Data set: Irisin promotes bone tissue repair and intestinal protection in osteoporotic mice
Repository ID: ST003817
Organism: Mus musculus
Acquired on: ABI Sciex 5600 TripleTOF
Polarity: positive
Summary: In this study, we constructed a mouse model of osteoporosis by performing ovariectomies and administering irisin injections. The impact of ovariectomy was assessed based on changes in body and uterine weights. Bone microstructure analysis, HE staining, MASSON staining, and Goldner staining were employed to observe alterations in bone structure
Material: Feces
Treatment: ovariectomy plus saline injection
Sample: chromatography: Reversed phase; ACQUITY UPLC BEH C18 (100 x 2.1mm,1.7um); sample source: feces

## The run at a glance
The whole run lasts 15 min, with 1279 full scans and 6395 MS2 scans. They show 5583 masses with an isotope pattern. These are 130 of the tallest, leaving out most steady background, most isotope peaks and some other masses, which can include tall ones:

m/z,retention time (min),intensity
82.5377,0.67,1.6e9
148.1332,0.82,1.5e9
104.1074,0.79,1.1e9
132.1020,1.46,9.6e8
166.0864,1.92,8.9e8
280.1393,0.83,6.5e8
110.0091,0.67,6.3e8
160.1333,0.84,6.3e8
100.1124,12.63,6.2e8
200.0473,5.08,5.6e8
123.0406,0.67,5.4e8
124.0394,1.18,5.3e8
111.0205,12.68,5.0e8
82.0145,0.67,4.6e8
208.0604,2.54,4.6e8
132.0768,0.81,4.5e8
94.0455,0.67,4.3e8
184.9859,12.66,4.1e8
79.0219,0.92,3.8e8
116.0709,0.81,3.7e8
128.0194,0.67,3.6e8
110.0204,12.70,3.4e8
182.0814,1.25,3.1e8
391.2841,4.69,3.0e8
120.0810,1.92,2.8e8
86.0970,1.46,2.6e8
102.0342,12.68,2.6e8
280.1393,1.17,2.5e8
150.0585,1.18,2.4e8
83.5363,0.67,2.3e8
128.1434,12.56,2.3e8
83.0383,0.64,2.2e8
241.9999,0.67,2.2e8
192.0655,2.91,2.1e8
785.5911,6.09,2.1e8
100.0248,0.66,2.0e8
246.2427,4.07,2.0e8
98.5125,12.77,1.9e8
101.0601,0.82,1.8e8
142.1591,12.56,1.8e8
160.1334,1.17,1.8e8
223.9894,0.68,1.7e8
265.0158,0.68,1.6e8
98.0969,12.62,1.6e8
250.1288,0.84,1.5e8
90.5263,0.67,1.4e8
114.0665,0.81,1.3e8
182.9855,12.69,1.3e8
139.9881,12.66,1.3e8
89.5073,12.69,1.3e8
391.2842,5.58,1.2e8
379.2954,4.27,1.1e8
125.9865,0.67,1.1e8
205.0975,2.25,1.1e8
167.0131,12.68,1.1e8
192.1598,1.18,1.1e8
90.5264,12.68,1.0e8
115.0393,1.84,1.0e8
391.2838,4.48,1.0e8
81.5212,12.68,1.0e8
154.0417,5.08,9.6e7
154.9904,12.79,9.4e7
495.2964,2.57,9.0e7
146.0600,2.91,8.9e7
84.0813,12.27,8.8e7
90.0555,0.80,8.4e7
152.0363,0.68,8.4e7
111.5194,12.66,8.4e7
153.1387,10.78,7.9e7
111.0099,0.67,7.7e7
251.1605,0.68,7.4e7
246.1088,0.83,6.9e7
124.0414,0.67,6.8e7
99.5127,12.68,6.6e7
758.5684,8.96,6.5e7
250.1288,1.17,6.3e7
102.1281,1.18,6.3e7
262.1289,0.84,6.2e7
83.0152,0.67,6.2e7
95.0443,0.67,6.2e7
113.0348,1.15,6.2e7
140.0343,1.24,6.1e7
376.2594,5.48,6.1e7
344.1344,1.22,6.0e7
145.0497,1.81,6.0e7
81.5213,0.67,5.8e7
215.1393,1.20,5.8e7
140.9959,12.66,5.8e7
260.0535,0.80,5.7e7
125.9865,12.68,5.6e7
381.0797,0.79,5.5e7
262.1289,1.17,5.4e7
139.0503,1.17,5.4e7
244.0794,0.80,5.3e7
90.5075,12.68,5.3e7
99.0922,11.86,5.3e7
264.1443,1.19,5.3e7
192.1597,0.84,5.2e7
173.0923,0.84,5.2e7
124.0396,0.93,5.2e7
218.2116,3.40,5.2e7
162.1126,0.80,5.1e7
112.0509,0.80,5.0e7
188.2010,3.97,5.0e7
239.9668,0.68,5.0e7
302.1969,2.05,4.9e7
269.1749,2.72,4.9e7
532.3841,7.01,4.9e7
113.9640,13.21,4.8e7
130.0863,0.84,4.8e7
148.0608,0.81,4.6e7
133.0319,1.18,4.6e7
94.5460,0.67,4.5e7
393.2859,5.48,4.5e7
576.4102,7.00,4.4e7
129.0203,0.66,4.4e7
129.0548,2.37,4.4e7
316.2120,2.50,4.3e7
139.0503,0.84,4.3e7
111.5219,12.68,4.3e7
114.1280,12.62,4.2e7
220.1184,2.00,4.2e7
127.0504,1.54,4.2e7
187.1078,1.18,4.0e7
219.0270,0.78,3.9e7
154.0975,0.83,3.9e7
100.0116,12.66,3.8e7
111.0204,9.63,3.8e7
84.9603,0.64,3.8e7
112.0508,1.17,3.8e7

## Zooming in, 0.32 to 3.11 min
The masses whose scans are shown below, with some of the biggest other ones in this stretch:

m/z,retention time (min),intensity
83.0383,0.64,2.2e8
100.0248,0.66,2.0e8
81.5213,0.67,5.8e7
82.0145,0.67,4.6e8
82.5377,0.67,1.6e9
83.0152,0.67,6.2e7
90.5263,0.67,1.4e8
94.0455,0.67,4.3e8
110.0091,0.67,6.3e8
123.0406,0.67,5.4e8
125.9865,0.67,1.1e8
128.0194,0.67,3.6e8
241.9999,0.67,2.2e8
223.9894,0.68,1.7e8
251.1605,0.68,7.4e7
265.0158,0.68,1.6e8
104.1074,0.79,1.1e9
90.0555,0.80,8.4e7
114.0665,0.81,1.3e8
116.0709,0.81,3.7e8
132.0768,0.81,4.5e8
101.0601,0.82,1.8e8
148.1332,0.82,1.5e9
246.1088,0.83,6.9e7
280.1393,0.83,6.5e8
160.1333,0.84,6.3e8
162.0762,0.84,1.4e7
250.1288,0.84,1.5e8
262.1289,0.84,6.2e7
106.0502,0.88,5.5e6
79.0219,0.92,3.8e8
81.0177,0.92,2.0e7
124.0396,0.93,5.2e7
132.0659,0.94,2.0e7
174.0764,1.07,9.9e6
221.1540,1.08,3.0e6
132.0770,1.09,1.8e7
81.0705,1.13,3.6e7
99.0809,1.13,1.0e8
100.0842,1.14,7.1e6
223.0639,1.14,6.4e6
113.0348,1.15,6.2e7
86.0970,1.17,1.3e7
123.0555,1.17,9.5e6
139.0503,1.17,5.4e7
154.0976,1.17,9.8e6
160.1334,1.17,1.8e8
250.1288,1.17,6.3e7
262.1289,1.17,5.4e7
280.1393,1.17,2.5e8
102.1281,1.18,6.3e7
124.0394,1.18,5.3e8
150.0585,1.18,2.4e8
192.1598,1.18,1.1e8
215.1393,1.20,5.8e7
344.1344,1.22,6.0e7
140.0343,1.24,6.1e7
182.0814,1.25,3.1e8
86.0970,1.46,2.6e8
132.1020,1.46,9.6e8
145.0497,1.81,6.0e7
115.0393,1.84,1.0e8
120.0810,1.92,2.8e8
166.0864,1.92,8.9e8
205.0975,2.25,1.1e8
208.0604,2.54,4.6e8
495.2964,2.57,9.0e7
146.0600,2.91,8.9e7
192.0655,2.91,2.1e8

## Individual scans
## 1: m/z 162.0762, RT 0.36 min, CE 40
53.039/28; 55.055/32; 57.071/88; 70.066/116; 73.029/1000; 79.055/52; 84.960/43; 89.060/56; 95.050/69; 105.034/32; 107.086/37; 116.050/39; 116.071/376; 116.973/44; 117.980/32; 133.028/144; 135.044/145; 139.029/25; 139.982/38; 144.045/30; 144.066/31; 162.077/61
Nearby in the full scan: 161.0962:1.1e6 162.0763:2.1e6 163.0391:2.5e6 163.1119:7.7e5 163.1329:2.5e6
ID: Ion formula C6H12NO4+; adduct and structure open. (p = 0.99).
Peak formulas, by exact mass: 57.071 = C4H9+ (loss of C2H3NO4); 70.066 = C4H8N+ (loss of C2H4O4); 73.029 = C3H5O2+ (loss of C3H7NO2); 89.060 = C4H9O2+ (loss of C2H3NO2); 116.071 = C5H10NO2+ (loss of CH2O2); 162.077 = C6H12NO4+ (precursor)

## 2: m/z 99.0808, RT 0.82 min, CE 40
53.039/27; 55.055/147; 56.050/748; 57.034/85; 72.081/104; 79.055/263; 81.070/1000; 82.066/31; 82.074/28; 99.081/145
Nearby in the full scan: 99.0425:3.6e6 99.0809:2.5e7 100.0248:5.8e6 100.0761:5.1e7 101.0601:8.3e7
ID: Ion C6H11O+, likely [M+H]+ of C6H10O; structure open. (p = 0.72).
Candidates for C6H10O [M+H]+, with the chance of each: Mesityl oxide, CC(=O)C=C(C)C 14%; 4-hexen-3-one, CC=CC(=O)CC 4%; 3-methylcyclopentanone, CC1CCC(=O)C1 4%; Cyclohexanone, O=C1CCCCC1 4%; other 74%
Peak formulas, by exact mass: 55.055 = C4H7+ (loss of C2H4O); 57.034 = C3H5O+ (loss of C3H6); 81.070 = C6H9+ (loss of H2O); 99.081 = C6H11O+ (precursor)

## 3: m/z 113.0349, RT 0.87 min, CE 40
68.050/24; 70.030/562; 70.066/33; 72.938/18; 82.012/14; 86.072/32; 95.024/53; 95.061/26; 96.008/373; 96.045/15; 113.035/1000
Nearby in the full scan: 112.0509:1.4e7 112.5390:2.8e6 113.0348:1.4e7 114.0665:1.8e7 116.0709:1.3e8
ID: Tentatively Uracil, O=c1cc[nH]c(=O)[nH]1 (C4H4N2O2, [M+H]+). (p = 0.60).
Candidates for C4H4N2O2 [M+H]+, with the chance of each: Uracil, O=c1cc[nH]c(=O)[nH]1 60%; other 40%
Peak formulas, by exact mass: 70.030 = C3H4NO+ (loss of HNCO); 95.024 = C4H3N2O+ (loss of H2O); 96.008 = C4H2NO2+ (loss of NH3); 113.035 = C4H5N2O2+ (precursor)

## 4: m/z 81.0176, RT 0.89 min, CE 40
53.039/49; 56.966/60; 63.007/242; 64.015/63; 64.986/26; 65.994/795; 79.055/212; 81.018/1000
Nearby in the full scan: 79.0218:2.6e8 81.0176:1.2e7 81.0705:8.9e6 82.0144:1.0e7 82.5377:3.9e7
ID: Losses from the precursor: H2O to 63.007. The spectrum may be mixed.

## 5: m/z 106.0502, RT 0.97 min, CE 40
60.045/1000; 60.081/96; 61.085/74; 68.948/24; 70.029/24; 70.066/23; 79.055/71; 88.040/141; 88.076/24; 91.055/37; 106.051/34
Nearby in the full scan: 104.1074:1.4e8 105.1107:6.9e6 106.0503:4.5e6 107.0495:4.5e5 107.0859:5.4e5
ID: [M+H]+ of C3H7NO3, probably SERINE, NC(CO)C(=O)O. (p = 0.84). Class: Carboxylic acids and derivatives.
Candidates for C3H7NO3 [M+H]+, with the chance of each: SERINE, NC(CO)C(=O)O 84%; other 16%
Peak formulas, by exact mass: 60.045 = C2H6NO+ (loss of CH2O2); 88.040 = C3H6NO2+ (loss of H2O); 106.051 = C3H8NO3+ (precursor)

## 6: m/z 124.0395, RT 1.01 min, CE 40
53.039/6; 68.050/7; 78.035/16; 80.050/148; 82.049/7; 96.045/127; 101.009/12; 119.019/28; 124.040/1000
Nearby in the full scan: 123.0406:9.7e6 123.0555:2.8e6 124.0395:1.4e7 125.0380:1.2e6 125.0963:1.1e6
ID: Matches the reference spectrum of nicotinic acid. Formula C6H5NO2, ion [M+H]+, structure c1ccncc1C(=O)O. Ambiguous: Isonicotinic acid (O=C(O)c1ccncc1) fits too. (Pyridines and derivatives).
Peak formulas, by exact mass: 53.039 = C4H5+ (loss of C2HNO2); 68.050 = C4H6N+ (loss of C2O2); 78.035 = C5H4N+ (loss of CH2O2); 80.050 = C5H6N+ (loss of CO2); 96.045 = C5H6NO+ (loss of CO); 124.040 = C6H6NO2+ (precursor)

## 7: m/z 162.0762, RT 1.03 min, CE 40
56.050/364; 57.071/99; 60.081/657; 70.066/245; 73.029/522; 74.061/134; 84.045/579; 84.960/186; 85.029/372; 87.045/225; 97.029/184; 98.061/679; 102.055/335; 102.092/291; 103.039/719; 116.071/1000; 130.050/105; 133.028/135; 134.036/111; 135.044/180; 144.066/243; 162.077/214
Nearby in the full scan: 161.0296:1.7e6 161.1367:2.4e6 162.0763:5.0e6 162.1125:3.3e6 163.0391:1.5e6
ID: Ion formula C6H12NO4+; adduct and structure open. (p = 1.00).
Peak formulas, by exact mass: 56.050 = C3H6N+ (loss of C3H6O4); 57.071 = C4H9+ (loss of C2H3NO4); 60.081 = C3H10N+ (loss of C3H2O4); 70.066 = C4H8N+ (loss of C2H4O4); 73.029 = C3H5O2+ (loss of C3H7NO2); 74.061 = C3H8NO+ (loss of C3H4O3); 84.045 = C4H6NO+ (loss of C2H6O3); 85.029 = C4H5O2+ (loss of C2H7NO2); 87.045 = C4H7O2+ (loss of C2H5NO2); 97.029 = C5H5O2+; 98.061 = C5H8NO+ (loss of CH2O2 + H2O); 102.055 = C4H8NO2+ (loss of C2H4O2); 103.039 = C4H7O3+ (loss of C2H5NO); 116.071 = C5H10NO2+ (loss of CH2O2); 130.050 = C5H8NO3+ (loss of CH4O); 144.066 = C6H10NO3+ (loss of H2O); 162.077 = C6H12NO4+ (precursor)

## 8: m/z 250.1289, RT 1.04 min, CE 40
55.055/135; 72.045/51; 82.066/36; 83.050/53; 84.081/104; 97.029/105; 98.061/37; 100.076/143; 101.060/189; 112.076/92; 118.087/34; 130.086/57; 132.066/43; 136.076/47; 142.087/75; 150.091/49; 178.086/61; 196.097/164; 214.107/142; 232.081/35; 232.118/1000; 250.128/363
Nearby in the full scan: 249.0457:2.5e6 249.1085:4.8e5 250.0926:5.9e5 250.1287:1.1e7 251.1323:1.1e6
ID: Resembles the [M+H]+ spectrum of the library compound (CC(CO)NC(C=O)C(O)C(O)C(O)CO, m/z 238.1285); the precursor differs by +C. Likely C10H19NO6, observed as [M+H]+. Treat the relationship as a lead only.
Peak formulas, by exact mass: 72.045 = C3H6NO+ (loss of C7H14O5); 84.081 = C5H10N+ (loss of C5H10O6); 97.029 = C5H5O2+; 98.061 = C5H8NO+ (loss of C5H12O5); 100.076 = C5H10NO+ (loss of C5H10O5); 112.076 = C6H10NO+ (loss of C4H10O5); 118.087 = C5H12NO2+ (loss of C5H8O4); 130.086 = C6H12NO2+ (loss of C4H8O4); 136.076 = C8H10NO+; 142.087 = C7H12NO2+ (loss of C3H8O4); 150.091 = C9H12NO+; 196.097 = C10H14NO3+ (loss of 3 H2O); 232.118 = C10H18NO5+ (loss of H2O); 250.128 = C10H20NO6+ (precursor)

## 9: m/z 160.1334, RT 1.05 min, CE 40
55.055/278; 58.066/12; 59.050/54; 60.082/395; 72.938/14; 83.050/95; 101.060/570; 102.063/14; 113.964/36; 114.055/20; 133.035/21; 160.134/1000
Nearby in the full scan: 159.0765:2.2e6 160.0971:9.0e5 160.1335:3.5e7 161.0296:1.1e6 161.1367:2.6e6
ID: Ion formula C8H18NO2+; adduct and structure open. (p = 1.00).
Peak formulas, by exact mass: 55.055 = C4H7+ (loss of C4H11NO2); 59.050 = C3H7O+ (loss of C5H11NO); 60.082 = C3H10N+ (loss of C5H8O2); 83.050 = C5H7O+; 101.060 = C5H9O2+ (loss of C3H9N); 160.134 = C8H18NO2+ (precursor)

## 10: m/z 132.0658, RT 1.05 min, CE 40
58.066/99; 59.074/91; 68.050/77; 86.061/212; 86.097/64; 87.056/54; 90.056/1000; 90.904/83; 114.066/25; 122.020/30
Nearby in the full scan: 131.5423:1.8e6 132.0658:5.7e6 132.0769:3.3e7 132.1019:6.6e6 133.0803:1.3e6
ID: [M+H]+ of C5H9NO3. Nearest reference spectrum N-acetylalanine, CC(O)=NC(C)C(=O)O; the fit is partial, so an isomer is as likely. Ambiguous: 4-hydroxyproline (O=C(O)C1CC(O)CN1) fits too. (Organic acids and derivatives / Carboxylic acids and derivatives).
Peak formulas, by exact mass: 86.061 = C4H8NO+ (loss of CH2O2); 90.056 = C3H8NO2+ (loss of C2H2O)

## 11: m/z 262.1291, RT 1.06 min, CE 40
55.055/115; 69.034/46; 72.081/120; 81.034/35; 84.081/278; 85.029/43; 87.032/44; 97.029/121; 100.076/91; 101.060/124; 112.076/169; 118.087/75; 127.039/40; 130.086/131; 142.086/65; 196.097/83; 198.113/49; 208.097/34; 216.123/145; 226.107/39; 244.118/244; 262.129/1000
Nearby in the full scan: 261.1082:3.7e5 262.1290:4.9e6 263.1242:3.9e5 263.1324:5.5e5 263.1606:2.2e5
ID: Ion formula C11H20NO6+; adduct and structure open. (p = 0.95).
Peak formulas, by exact mass: 55.055 = C4H7+; 69.034 = C4H5O+ (loss of C7H15NO5); 72.081 = C4H10N+ (loss of C7H10O6); 81.034 = C5H5O+ (loss of C6H15NO5); 84.081 = C5H10N+ (loss of C6H10O6); 85.029 = C4H5O2+ (loss of C7H15NO4); 97.029 = C5H5O2+ (loss of C6H15NO4); 100.076 = C5H10NO+ (loss of C6H10O5); 101.060 = C5H9O2+ (loss of C6H11NO4); 112.076 = C6H10NO+ (loss of C5H10O5); 118.087 = C5H12NO2+ (loss of C6H8O4); 127.039 = C6H7O3+ (loss of C5H13NO3); 130.086 = C6H12NO2+ (loss of C5H8O4); 142.086 = C7H12NO2+ (loss of C4H8O4); 196.097 = C10H14NO3+; 198.113 = C10H16NO3+ (loss of CH2O2 + H2O); 208.097 = C11H14NO3+ (loss of 3 H2O); 216.123 = C10H18NO4+ (loss of CH2O2); 244.118 = C11H18NO5+ (loss of H2O); 262.129 = C11H20NO6+ (precursor)

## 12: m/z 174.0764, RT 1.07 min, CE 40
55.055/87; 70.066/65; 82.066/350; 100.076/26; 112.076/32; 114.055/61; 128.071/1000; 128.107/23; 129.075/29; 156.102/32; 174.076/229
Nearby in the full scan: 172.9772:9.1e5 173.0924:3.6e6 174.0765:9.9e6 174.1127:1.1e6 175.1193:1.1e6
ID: Ion C7H12NO4+, likely [M+H]+ of C7H11NO4; structure open. (p = 0.96). Class: Carboxylic acids and derivatives.
Candidates for C7H11NO4 [M+H]+, with the chance of each: 2,6-Piperidinedicarboxylic acid, O=C(O)C1CCCC(C(=O)O)N1 14%; other 86%
Peak formulas, by exact mass: 55.055 = C4H7+ (loss of C3H5NO4); 70.066 = C4H8N+ (loss of C3H4O4); 82.066 = C5H8N+ (loss of C2H4O4); 114.055 = C5H8NO2+ (loss of C2H4O2); 128.071 = C6H10NO2+ (loss of CH2O2); 174.076 = C7H12NO4+ (precursor)

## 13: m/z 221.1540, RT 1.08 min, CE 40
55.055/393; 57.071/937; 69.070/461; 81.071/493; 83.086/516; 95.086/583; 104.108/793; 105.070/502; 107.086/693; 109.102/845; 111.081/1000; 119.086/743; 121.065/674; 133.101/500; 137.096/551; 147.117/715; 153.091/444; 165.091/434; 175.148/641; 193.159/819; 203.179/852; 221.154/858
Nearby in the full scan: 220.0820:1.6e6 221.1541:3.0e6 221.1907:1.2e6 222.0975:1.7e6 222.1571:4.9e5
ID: Ion formula C14H21O2+; adduct and structure open. (p = 1.00).
Peak formulas, by exact mass: 55.055 = C4H7+ (loss of C10H14O2); 57.071 = C4H9+ (loss of C10H12O2); 69.070 = C5H9+ (loss of C9H12O2); 81.071 = C6H9+ (loss of C8H12O2); 83.086 = C6H11+ (loss of C8H10O2); 95.086 = C7H11+ (loss of C7H10O2); 105.070 = C8H9+ (loss of C6H12O2); 107.086 = C8H11+ (loss of C6H10O2); 109.102 = C8H13+ (loss of C6H8O2); 111.081 = C7H11O+ (loss of C7H10O); 119.086 = C9H11+ (loss of C5H10O2); 121.065 = C8H9O+ (loss of C6H12O); 133.101 = C10H13+ (loss of C4H8O2); 137.096 = C9H13O+ (loss of C5H8O); 147.117 = C11H15+ (loss of C3H6O2); 153.091 = C9H13O2+ (loss of C5H8); 165.091 = C10H13O2+ (loss of C4H8); 175.148 = C13H19+ (loss of CH2O2); 193.159 = C13H21O+ (loss of CO); 221.154 = C14H21O2+ (precursor)

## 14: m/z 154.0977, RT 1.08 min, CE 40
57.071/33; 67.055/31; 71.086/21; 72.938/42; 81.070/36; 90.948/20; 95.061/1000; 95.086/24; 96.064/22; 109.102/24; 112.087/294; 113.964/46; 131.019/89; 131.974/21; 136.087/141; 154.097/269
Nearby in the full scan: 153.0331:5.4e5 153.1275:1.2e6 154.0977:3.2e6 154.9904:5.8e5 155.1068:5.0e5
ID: Formula C7H11N3O, ion [M+H]+. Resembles N-Acetylhistamine (CC(O)=NCCc1cnc[nH]1) but not peak for peak; possibly an isomer. (Organic acids and derivatives / Carboxylic acids and derivatives).
Peak formulas, by exact mass: 95.061 = C5H7N2+ (loss of C2H5NO); 112.087 = C5H10N3+ (loss of C2H2O); 136.087 = C7H10N3+ (loss of H2O); 154.097 = C7H12N3O+ (precursor)

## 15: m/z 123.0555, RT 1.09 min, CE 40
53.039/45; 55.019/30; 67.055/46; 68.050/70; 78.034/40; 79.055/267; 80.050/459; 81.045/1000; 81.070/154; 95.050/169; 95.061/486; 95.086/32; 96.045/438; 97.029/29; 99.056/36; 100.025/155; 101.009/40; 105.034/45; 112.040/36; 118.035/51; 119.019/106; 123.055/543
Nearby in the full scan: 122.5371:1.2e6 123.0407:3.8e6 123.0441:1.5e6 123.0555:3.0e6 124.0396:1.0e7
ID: Ion formula C6H7N2O+; adduct and structure open. (p = 1.00).
Peak formulas, by exact mass: 53.039 = C4H5+ (loss of C2H2N2O); 67.055 = C5H7+ (loss of CN2O); 68.050 = C4H6N+ (loss of C2HNO); 78.034 = C5H4N+ (loss of CH3NO); 80.050 = C5H6N+ (loss of HNCO); 81.045 = C4H5N2+ (loss of C2H2O); 95.061 = C5H7N2+ (loss of CO); 96.045 = C5H6NO+ (loss of HCN); 123.055 = C6H7N2O+ (precursor)

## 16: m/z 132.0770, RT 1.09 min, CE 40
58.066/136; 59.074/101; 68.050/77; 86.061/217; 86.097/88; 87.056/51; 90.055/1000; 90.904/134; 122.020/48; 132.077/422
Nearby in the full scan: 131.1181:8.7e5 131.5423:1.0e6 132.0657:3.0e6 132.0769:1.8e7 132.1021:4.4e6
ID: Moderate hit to Creatine, CN(CC(=O)O)C(=N)N; C4H9N3O2 as [M+H]+. The formula is firmer than the structure. (Organic acids and derivatives / Carboxylic acids and derivatives).
Peak formulas, by exact mass: 58.066 = C3H8N+ (loss of CH2N2O2); 87.056 = C3H7N2O+ (loss of CH3NO); 90.055 = C3H8NO2+ (loss of CH2N2); 132.077 = C4H10N3O2+ (precursor)

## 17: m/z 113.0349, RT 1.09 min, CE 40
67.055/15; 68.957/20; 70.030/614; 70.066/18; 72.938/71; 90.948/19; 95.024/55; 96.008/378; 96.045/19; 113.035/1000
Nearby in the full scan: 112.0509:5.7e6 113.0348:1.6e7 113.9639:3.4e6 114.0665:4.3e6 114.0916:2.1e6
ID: Uracil, C4H4N2O2, [M+H]+, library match (level 2). SMILES O=c1cc[nH]c(=O)[nH]1. (Organoheterocyclic compounds / Diazines).
Peak formulas, by exact mass: 70.030 = C3H4NO+ (loss of HNCO); 95.024 = C4H3N2O+ (loss of H2O); 96.008 = C4H2NO2+ (loss of NH3); 113.035 = C4H5N2O2+ (precursor)

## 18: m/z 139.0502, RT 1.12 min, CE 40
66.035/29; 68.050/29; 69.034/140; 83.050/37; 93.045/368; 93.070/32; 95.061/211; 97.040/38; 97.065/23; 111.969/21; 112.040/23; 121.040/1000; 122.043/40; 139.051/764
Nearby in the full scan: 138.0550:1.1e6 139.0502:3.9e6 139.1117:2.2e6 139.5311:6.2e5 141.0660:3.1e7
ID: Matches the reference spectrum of Urocanic acid. Formula C6H6N2O2, ion [M+H]+, structure O=C(O)C=Cc1c[nH]cn1. Belongs to Organoheterocyclic compounds > Azoles.
Peak formulas, by exact mass: 66.035 = C4H4N+ (loss of C2H3NO2); 93.045 = C5H5N2+ (loss of CH2O2); 95.061 = C5H7N2+ (loss of CO2); 97.040 = C4H5N2O+ (loss of C2H2O); 121.040 = C6H5N2O+ (loss of H2O); 139.051 = C6H7N2O2+ (precursor)

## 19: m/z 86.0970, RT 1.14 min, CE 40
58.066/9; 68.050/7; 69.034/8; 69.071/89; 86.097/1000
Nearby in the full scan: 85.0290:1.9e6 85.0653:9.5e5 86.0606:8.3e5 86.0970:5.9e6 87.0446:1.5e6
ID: Ion formula C5H12N+; adduct and structure open. (p = 0.99).
Peak formulas, by exact mass: 58.066 = C3H8N+ (loss of C2H4); 69.071 = C5H9+ (loss of NH3); 86.097 = C5H12N+ (precursor)

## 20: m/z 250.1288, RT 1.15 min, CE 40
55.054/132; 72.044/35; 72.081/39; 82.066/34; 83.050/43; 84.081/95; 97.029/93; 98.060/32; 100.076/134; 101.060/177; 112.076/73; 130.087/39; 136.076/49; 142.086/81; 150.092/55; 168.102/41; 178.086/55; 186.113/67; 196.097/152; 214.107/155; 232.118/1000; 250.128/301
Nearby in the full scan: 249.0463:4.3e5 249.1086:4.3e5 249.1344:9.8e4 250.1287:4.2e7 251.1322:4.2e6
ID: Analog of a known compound (CC(CO)NC(C=O)C(O)C(O)C(O)CO); mass difference +12.0000, +C. Formula C10H19NO6, [M+H]+. Treat the relationship as a lead only.
Peak formulas, by exact mass: 72.044 = C3H6NO+ (loss of C7H14O5); 84.081 = C5H10N+ (loss of C5H10O6); 97.029 = C5H5O2+; 98.060 = C5H8NO+ (loss of C5H12O5); 100.076 = C5H10NO+ (loss of C5H10O5); 112.076 = C6H10NO+ (loss of C4H10O5); 130.087 = C6H12NO2+ (loss of C4H8O4); 136.076 = C8H10NO+; 142.086 = C7H12NO2+ (loss of C3H8O4); 150.092 = C9H12NO+; 168.102 = C9H14NO2+; 186.113 = C9H16NO3+ (loss of CH2O2 + H2O); 196.097 = C10H14NO3+ (loss of 3 H2O); 214.107 = C10H16NO4+ (loss of 2 H2O); 232.118 = C10H18NO5+ (loss of H2O); 250.128 = C10H20NO6+ (precursor)

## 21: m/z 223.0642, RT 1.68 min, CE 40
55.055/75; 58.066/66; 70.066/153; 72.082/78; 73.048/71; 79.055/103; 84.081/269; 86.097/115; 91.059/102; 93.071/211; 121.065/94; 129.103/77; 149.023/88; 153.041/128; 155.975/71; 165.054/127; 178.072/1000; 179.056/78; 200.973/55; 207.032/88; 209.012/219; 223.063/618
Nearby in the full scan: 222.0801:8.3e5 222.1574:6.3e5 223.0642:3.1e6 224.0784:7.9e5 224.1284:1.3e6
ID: Low-mass fragments fit 121.065 C8H9O+, 93.071 C7H9+, 84.081 C5H10N+, 79.055 C6H7+, 70.066 C4H8N+, 58.066 C3H8N+, 55.055 C4H7+. Commonly read as 84.081 (lysine or pipecolate immonium), 70.066 (proline immonium), though other structures fit.

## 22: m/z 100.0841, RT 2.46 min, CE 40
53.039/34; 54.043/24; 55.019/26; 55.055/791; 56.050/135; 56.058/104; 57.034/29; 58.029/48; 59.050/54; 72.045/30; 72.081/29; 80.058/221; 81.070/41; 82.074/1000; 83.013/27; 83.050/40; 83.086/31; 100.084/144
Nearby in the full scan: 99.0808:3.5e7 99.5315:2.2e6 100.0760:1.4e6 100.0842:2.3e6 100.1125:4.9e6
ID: Ion formula probably C6H11O+. What was isolated is the M+1 isotope of that ion. The spectrum may be mixed.

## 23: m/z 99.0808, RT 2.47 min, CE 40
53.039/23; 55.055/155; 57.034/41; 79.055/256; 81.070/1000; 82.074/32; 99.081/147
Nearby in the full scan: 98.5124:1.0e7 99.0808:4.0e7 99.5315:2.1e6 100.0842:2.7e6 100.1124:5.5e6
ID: Ion C6H11O+, likely [M+H]+ of C6H10O; structure open. (p = 0.79).
Candidates for C6H10O [M+H]+, with the chance of each: Cyclohexanone, O=C1CCCCC1 18%; 3-methylcyclopentanone, CC1CCC(=O)C1 8%; 4-hexen-3-one, CC=CC(=O)CC 7%; other 67%
Peak formulas, by exact mass: 55.055 = C4H7+ (loss of C2H4O); 57.034 = C3H5O+ (loss of C3H6); 81.070 = C6H9+ (loss of H2O); 99.081 = C6H11O+ (precursor)

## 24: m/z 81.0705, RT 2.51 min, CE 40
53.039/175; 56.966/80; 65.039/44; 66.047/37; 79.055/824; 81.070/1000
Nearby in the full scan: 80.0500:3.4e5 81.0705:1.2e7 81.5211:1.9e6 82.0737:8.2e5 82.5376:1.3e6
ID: This mass peaks at the same time as that of scan 2, and together they fit one molecule, C6H10O, as [M+H]+ there and [M+H-H2O]+ here. From this scan alone: Losses from the precursor: C2H4 to 53.039. Low-mass fragments fit 79.055 C6H7+, 65.039 C5H5+, 53.039 C4H5+.

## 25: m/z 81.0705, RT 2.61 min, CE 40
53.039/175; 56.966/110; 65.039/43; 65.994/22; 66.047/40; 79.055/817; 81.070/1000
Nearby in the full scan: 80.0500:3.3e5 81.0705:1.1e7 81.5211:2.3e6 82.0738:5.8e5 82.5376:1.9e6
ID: This mass peaks at the same time as that of scan 2, and together they fit one molecule, C6H10O, as [M+H]+ there and [M+H-H2O]+ here. From this scan alone: Losses from the precursor: C2H4 to 53.039. Low-mass fragments fit 79.055 C6H7+, 65.039 C5H5+, 53.039 C4H5+.

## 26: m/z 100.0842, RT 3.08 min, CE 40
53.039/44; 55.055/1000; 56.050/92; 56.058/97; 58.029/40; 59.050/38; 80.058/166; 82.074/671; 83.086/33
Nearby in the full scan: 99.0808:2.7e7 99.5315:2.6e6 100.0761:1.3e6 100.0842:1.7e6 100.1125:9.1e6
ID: Ion formula probably C6H11O+. What was isolated is the M+1 isotope of that ion. (p = 0.65) The spectrum may be mixed.

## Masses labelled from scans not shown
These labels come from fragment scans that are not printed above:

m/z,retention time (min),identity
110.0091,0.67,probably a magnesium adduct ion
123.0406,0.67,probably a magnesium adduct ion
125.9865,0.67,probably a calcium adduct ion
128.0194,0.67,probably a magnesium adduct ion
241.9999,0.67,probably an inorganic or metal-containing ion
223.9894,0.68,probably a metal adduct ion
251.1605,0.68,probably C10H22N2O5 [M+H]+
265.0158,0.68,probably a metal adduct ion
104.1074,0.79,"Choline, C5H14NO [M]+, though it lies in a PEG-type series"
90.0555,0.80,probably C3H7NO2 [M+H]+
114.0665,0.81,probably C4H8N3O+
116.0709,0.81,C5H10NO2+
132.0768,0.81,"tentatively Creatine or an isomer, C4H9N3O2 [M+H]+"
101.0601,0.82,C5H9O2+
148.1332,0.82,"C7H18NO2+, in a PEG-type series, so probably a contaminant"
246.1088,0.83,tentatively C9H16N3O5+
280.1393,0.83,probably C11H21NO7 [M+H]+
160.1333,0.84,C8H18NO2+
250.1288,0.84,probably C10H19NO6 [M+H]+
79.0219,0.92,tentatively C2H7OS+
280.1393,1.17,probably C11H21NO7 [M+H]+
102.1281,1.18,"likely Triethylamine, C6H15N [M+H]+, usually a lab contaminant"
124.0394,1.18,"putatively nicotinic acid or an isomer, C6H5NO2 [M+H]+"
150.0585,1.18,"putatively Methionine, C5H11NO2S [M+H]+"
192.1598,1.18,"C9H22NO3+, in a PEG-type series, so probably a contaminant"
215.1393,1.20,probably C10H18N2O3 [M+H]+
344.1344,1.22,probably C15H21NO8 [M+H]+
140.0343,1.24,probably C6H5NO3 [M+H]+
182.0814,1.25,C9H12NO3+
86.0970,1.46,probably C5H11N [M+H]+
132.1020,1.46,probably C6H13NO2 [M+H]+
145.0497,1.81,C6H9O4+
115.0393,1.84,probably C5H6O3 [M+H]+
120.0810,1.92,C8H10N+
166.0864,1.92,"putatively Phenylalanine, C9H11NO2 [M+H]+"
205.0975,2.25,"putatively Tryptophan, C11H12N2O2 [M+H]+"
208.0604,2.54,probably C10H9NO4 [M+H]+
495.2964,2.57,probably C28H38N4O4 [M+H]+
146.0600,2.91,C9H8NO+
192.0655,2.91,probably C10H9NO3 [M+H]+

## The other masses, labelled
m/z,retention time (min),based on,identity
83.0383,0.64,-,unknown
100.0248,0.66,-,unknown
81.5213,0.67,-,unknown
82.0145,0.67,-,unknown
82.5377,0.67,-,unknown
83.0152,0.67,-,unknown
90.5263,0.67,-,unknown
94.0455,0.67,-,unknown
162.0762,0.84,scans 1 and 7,C6H12NO4+
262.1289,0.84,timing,probably [M+H-H2O]+ of the molecule that gives 280.1393 (C11H21NO7)
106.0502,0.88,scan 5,"likely SERINE, C3H7NO3 [M+H]+"
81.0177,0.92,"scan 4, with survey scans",probably an isotope peak of 79.0219
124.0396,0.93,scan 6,"putatively nicotinic acid or an isomer, C6H5NO2 [M+H]+"
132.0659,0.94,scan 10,"tentatively N-acetylalanine or an isomer, C5H9NO3 [M+H]+"
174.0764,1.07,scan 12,probably C7H11NO4 [M+H]+
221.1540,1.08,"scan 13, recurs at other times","C14H21O2+ (perhaps background, or a peak's tail)"
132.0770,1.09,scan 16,"tentatively Creatine or an isomer, C4H9N3O2 [M+H]+"
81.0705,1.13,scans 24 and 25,unknown
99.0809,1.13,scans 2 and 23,probably C6H10O [M+H]+
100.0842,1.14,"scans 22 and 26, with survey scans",probably an isotope peak of 99.0809
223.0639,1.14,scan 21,unknown
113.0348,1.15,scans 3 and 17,"putatively Uracil, C4H4N2O2 [M+H]+"
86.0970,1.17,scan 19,C5H12N+
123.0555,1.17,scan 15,C6H7N2O+
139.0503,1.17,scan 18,"putatively Urocanic acid, C6H6N2O2 [M+H]+"
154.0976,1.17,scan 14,"tentatively N-Acetylhistamine or an isomer, C7H11N3O [M+H]+"
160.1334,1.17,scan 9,C8H18NO2+
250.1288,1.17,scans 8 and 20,probably C10H19NO6 [M+H]+
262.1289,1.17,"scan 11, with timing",probably [M+H-H2O]+ of the molecule that gives 280.1393 (C11H21NO7)

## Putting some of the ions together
- At 0.83 min, 2 masses probably come from one molecule, C11H21NO7: 280.1393 [M+H]+ and 262.1289 [M+H-H2O]+.
- At 1.17 min, 2 masses probably come from one molecule, C11H21NO7: 280.1393 [M+H]+ and 262.1289 [M+H-H2O]+.